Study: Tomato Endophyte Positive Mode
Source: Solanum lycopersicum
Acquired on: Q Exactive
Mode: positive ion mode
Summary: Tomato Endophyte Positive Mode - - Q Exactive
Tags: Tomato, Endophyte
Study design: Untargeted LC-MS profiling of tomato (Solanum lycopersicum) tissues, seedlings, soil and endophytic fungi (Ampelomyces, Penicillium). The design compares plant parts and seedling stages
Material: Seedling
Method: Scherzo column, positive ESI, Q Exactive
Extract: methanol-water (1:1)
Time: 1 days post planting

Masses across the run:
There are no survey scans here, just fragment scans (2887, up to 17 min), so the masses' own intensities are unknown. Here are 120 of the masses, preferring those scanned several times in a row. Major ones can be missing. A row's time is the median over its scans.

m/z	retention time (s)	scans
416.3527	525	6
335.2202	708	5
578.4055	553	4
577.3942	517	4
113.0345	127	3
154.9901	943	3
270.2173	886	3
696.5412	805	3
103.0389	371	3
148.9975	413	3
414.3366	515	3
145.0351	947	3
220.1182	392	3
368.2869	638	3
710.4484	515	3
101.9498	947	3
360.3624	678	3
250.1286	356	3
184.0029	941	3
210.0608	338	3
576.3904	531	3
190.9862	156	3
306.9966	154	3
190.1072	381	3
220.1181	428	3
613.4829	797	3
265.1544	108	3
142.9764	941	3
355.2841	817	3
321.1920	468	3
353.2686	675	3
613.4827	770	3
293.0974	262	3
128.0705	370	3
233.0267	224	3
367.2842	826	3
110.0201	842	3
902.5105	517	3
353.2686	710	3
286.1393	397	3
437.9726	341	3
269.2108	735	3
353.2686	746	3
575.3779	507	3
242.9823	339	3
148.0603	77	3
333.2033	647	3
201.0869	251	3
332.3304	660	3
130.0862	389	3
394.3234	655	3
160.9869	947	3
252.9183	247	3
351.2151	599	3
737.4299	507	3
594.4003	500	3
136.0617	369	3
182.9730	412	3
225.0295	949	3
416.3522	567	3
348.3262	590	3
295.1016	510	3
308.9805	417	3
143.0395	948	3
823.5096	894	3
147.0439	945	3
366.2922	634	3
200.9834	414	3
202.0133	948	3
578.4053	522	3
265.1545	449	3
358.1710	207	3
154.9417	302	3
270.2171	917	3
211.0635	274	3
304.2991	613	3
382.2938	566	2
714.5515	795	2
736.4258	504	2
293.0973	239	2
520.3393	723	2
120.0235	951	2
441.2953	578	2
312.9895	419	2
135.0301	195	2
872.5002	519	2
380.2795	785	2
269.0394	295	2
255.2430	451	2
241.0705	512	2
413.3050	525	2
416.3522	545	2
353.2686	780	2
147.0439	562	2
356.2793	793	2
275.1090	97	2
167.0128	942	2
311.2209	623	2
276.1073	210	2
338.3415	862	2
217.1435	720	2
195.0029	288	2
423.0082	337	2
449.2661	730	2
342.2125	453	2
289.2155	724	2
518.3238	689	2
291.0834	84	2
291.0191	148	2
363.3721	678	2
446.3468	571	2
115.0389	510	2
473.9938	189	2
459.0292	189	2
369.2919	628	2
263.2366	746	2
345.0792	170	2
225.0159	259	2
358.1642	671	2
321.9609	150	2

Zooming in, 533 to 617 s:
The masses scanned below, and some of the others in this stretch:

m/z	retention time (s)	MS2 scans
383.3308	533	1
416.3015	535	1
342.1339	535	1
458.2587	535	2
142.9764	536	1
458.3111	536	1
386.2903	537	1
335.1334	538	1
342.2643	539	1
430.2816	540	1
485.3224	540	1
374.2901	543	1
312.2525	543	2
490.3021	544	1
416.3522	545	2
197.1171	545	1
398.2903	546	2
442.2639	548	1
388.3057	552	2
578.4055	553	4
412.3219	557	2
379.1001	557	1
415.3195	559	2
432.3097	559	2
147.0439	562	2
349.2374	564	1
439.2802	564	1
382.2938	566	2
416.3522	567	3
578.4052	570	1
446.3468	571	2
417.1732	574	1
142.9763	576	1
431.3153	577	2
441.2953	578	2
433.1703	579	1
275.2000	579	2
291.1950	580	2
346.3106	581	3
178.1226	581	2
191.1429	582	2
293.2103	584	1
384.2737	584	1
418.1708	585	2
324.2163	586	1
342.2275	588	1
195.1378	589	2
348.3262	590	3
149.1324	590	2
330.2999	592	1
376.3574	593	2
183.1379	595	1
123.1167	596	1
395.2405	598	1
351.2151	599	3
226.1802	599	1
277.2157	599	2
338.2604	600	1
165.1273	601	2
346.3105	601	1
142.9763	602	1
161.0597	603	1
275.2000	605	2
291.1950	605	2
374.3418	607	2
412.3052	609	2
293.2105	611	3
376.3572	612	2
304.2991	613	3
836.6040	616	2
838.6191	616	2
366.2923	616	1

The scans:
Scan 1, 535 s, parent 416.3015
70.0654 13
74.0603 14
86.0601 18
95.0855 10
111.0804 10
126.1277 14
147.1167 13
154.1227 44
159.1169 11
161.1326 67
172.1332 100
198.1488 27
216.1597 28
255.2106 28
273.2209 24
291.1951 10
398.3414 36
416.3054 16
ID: Tentative composition C22H42NO6+. The call may need more than this one scan. Estimated probability 0.62.

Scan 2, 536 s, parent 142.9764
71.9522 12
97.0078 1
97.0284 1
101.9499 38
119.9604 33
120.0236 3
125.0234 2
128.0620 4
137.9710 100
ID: Likely inorganic or metal-containing ion. Estimated probability 0.80.

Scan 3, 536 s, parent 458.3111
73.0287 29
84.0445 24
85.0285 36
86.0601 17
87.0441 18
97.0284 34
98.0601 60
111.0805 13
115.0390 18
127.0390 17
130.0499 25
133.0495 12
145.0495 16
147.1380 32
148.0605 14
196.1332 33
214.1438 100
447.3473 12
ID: Tentative composition C24H44NO7+. Estimated probability 0.52.

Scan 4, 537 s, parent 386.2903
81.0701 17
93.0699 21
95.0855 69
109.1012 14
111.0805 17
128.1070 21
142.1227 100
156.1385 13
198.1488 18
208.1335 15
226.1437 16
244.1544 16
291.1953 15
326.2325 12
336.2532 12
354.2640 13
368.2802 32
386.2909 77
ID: Neutral losses: H2O to 368.2802, CH4O to 354.2640. C21H40NO5+; most likely C21H39NO5 as [M+H]+. No structure assigned. A better scan would help confirm this. Estimated probability 0.87.

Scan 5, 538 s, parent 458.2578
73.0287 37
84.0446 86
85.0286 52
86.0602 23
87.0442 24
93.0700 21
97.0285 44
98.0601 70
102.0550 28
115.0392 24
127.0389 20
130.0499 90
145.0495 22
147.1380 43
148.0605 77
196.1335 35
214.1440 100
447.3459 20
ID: Tentative composition C19H40NO11+. A better scan would help confirm this. Estimated probability 0.88.

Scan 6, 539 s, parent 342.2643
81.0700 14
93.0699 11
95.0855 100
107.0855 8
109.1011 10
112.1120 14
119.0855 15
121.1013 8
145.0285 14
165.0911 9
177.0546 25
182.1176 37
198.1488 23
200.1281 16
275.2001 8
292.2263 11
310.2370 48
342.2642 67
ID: Tentative composition C19H36NO4+. A better scan would help confirm this. Estimated probability 0.69.

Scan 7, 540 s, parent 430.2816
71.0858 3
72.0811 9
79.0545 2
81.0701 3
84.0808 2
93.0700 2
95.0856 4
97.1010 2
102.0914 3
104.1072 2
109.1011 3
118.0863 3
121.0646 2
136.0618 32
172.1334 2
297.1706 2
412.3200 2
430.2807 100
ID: Tentative composition C22H40NO7+. A better scan would help confirm this.

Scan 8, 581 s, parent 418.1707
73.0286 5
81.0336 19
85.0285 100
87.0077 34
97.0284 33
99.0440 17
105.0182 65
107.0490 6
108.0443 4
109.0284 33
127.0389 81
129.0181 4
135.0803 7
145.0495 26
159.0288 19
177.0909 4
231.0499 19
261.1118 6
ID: Fragments: 127.0389 C6H7O3+, 105.0182 C3H5O4+, 85.0285 C4H5O2+. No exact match. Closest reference: a known compound, Cc1cc(OC2OC(COC(=O)CC(=O)O)C(O)C(O)C2O)c(C(C)C)cc1O ([M+NH4]+ 432.1864), shifted by -14.0157 (-CH2). That gives C18H24O10 ([M+NH4]+). Reads as one CH2 fewer (demethylated form or lower homolog). The formula is firmer than the structure.

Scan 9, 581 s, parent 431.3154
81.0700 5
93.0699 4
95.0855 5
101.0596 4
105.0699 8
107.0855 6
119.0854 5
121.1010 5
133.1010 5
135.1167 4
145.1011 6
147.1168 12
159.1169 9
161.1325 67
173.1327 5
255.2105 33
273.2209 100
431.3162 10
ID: Peaks explained: 273.2209 C19H29O+, 255.2105 C19H27+, 161.1325 C12H17+, 147.1168 C11H15+. C27H43O4+; most likely C27H42O4 as [M+H]+. No structure assigned. Estimated probability 0.94. Likely class: Steroids and steroid derivatives.

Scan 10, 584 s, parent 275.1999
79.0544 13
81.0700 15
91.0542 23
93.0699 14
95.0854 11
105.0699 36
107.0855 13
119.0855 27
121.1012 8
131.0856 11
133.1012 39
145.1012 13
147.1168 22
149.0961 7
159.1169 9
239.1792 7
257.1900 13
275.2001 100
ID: Composition C18H27O2+; not identified further. Estimated probability 1.00. Likely class: Fatty Acyls.

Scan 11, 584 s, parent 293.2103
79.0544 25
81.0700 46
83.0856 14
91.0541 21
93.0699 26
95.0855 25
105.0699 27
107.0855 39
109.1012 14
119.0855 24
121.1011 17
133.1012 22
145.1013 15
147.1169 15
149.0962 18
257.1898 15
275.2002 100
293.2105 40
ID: Composition C18H29O3+; not identified further. Estimated probability 1.00. Likely class: Fatty Acyls.

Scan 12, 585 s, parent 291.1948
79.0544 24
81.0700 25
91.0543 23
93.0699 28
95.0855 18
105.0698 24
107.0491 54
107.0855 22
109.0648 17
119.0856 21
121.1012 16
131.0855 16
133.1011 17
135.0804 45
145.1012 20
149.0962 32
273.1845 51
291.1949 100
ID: Assigned ions: 273.1845 C18H25O2+, 135.0804 C9H11O+, 107.0491 C7H7O+. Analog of 8-[3-oxo-2-[(E)-pent-2-enyl]cyclopenten-1-yl]octanoic acid (CCC=CCC1=C(CCCCCCCC(=O)O)CCC1=O); mass difference -2.0157, -H2. Likely C18H26O3, observed as [M+H]+. Probably two fewer hydrogens (one more ring or double bond); the site is not known. The scaffold is a hypothesis.

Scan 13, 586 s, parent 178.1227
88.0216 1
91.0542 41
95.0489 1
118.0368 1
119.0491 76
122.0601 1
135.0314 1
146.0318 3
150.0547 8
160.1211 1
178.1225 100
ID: Composition C11H16NO+; not identified further. Estimated probability 1.00.
Possible structures for C11H16NO [M]+ (probability): [(E)-2-(4-hydroxyphenyl)ethenyl]-trimethylazanium, C[N+](C)(C)C=Cc1ccc(O)cc1: 12% | trimethyl(phenacyl)azanium, C[N+](C)(C)CC(=O)c1ccccc1: 10% | trimethyl-(4-methylbenzoyl)azanium, Cc1ccc(C(=O)[N+](C)(C)C)cc1: 6% | (2-formylphenyl)methyl-trimethylazanium, C[N+](C)(C)Cc1ccccc1C=O: 5% | something else: 67%

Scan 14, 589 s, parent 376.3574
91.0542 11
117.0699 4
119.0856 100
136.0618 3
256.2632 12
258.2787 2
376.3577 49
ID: Fragments: 256.2632 C16H34NO+, 119.0856 C9H11+, 117.0699 C9H9+, 91.0542 C7H7+. C25H46NO+; most likely C25H46NO as [M]+. No structure assigned. Estimated probability 0.76. Likely class: Benzene and substituted derivatives.
Possible structures for C25H46NO [M]+ (probability): CCc1ccc(C[N+](C)(C)CCCCCCCCCCCCCCO)cc1 (in silico): 15% | something else: 85%

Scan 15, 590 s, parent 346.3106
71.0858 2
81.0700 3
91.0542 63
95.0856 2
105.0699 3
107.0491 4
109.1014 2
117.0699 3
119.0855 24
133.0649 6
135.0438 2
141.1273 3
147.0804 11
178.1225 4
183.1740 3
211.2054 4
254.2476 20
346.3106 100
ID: Peaks explained: 254.2476 C16H32NO+, 147.0804 C10H11O+, 133.0649 C9H9O+, 119.0855 C9H11+, 107.0491 C7H7O+, 91.0542 C7H7+. C23H40NO+; most likely C23H39NO as [M+H]+. No structure assigned. Estimated probability 0.84.
Possible structures (probability): CC(C)CCC1(CCNC(C)Cc2ccccc2)CCOC(C)(C)C1 as [M+H]+ (in silico): 8% | CC(=O)CCCCCCCCCCCC[N+](C)(C)Cc1ccccc1 as [M]+: 7% | something else: 85%

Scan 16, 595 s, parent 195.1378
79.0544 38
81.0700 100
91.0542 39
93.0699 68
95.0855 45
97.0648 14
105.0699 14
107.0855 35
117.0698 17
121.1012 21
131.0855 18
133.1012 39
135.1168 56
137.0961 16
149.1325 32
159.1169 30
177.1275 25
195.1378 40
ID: Composition C12H19O2+; not identified further. Estimated probability 1.00.

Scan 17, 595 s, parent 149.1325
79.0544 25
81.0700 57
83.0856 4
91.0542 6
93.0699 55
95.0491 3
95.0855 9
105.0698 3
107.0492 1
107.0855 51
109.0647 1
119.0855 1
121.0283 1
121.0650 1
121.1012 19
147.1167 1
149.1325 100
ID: Fragment formulas: 107.0855 C8H11+, 93.0699 C7H9+, 81.0700 C6H9+. Composition C11H17+; not identified further. Estimated probability 1.00.

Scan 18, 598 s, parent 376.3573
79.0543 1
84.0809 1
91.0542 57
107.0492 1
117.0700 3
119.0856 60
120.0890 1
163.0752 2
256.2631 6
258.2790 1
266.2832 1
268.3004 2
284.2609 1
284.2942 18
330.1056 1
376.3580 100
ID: Composition C25H46NO+; not identified further. Estimated probability 0.92. Likely class: Benzene and substituted derivatives.

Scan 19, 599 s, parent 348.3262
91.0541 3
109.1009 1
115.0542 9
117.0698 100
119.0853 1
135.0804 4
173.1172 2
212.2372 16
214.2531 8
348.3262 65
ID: Assigned ions: 212.2372 C14H30N+, 117.0698 C9H9+, 115.0542 C9H7+. Composition C23H42NO+; not identified further. Estimated probability 1.00. Likely class: Benzene and substituted derivatives.

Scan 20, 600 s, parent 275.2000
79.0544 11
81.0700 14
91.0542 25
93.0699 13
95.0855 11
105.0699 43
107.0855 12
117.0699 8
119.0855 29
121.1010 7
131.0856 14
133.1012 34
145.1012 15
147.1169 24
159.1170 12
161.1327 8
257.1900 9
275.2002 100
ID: Composition C18H27O2+; not identified further. Estimated probability 1.00. Likely class: Fatty Acyls.

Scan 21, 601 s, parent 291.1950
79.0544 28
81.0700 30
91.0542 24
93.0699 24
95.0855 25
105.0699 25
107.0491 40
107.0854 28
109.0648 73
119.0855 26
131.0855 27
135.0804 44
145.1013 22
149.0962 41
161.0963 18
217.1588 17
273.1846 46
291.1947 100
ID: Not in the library, but it fragments like 8-[3-oxo-2-[(E)-pent-2-enyl]cyclopenten-1-yl]octanoic acid (CCC=CCC1=C(CCCCCCCC(=O)O)CCC1=O) offset by -2.0157 = -H2. Formula C18H26O3, [M+H]+. Probably two fewer hydrogens (one more ring or double bond); the site is not known. Treat the relationship as a lead only.

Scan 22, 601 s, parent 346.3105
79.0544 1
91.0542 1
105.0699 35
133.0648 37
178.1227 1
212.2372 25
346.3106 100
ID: C23H40NO+; most likely C23H40NO as [M]+. No structure assigned. Estimated probability 0.78.
Possible structures for C23H40NO [M]+ (probability): CCCCCCCCCCCC[N+](C)(C)Cc1ccc(C(C)=O)cc1 (in silico): 18% | something else: 82%

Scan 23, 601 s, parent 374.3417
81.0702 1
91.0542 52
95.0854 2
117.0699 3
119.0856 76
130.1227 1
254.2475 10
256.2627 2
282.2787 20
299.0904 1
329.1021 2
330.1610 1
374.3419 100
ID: Composition C25H44NO+; not identified further. Estimated probability 0.99.

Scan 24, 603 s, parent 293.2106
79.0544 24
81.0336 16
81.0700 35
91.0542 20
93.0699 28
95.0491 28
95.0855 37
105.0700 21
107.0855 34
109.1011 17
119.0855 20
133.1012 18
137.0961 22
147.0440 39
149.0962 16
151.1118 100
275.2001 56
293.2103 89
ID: Composition C18H29O3+; not identified further. Estimated probability 1.00.

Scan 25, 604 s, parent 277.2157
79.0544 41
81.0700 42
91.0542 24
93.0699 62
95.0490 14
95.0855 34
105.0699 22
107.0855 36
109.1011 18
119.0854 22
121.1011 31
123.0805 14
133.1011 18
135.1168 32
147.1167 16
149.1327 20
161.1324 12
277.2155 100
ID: Assigned ions: 93.0699 C7H9+, 81.0700 C6H9+. Composition C18H29O2+; not identified further. Estimated probability 1.00.

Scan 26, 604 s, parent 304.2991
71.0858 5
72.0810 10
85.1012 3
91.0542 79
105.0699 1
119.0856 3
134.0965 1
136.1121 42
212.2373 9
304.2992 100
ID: Assigned ions: 136.1121 C9H14N+, 91.0542 C7H7+. Composition C21H38N+; not identified further. Estimated probability 1.00. Likely class: Benzene and substituted derivatives.

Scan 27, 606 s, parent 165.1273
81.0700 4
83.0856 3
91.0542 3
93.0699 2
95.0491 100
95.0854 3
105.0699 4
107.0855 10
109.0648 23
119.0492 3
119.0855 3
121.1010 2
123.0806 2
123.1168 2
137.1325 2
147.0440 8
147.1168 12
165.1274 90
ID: Fragments: 147.1168 C11H15+, 109.0648 C7H9O+, 107.0855 C8H11+, 105.0699 C8H9+, 95.0491 C6H7O+, 81.0700 C6H9+. Level 3: related to the [M+H]+ ion of Cashmeran, CC1C(C)(C)C2=C(C(=O)CCC2)C1(C)C, with -C3H6 (-42.0470 Da). Ion C11H17O+, neutral C11H16O. The link is tentative.

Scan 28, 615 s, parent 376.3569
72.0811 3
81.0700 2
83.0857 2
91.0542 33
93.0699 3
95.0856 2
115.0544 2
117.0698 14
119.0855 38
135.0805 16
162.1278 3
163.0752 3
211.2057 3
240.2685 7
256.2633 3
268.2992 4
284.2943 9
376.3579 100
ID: Tentative composition C25H46NO+. Estimated probability 0.89. Likely class: Benzene and substituted derivatives. A better scan would help confirm this.

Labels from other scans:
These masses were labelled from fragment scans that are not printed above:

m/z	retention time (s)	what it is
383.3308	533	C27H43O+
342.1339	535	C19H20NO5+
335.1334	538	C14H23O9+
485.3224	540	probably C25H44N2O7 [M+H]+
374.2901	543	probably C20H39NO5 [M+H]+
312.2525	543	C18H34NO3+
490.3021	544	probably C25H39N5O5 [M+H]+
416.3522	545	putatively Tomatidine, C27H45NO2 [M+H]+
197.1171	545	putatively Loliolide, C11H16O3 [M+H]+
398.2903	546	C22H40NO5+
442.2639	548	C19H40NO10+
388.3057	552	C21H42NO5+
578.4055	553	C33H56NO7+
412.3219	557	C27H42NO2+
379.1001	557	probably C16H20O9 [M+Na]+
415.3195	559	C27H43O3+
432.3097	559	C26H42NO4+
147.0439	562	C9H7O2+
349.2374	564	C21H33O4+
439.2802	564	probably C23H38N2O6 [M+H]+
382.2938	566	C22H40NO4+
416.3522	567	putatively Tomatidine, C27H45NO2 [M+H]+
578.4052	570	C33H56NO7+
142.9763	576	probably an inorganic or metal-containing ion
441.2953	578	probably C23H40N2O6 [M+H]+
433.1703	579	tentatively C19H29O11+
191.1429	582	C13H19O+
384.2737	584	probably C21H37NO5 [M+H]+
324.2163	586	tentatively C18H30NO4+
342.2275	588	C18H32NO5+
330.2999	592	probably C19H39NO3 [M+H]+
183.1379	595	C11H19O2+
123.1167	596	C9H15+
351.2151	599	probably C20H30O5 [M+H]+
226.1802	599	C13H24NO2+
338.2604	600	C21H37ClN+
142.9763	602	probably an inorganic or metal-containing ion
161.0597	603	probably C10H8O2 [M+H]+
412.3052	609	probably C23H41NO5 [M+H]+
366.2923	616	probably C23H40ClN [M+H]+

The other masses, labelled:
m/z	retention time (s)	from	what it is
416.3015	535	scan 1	tentatively C22H42NO6+
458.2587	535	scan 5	tentatively C19H40NO11+
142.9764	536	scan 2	probably an inorganic or metal-containing ion
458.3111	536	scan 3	tentatively C24H44NO7+
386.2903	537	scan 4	probably C21H39NO5 [M+H]+
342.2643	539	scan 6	tentatively C19H36NO4+
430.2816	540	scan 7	tentatively C22H40NO7+
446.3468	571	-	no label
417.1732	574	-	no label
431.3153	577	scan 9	probably C27H42O4 [M+H]+
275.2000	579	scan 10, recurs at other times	C18H27O2+ (perhaps background, or a peak's tail)
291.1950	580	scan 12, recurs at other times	probably C18H26O3 [M+H]+ (perhaps background, or a peak's tail)
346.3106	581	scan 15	probably C23H39NO [M+H]+
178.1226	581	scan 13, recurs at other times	C11H16NO+ (perhaps background, or a peak's tail)
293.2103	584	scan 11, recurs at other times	C18H29O3+ (perhaps background, or a peak's tail)
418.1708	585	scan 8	probably C18H24O10 [M+NH4]+
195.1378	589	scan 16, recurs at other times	C12H19O2+ (perhaps background, or a peak's tail)
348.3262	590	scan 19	C23H42NO+
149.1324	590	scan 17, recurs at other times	C11H17+ (perhaps background, or a peak's tail)
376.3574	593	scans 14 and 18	probably C25H46NO [M]+
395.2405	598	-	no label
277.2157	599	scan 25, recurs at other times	C18H29O2+ (perhaps background, or a peak's tail)
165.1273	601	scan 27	probably C11H16O [M+H]+
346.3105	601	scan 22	probably C23H40NO [M]+
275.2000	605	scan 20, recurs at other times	C18H27O2+ (perhaps background, or a peak's tail)
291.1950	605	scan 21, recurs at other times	probably C18H26O3 [M+H]+ (perhaps background, or a peak's tail)
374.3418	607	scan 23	C25H44NO+
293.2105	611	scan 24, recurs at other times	C18H29O3+ (perhaps background, or a peak's tail)
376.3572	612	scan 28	tentatively C25H46NO+
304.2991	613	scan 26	C21H38N+
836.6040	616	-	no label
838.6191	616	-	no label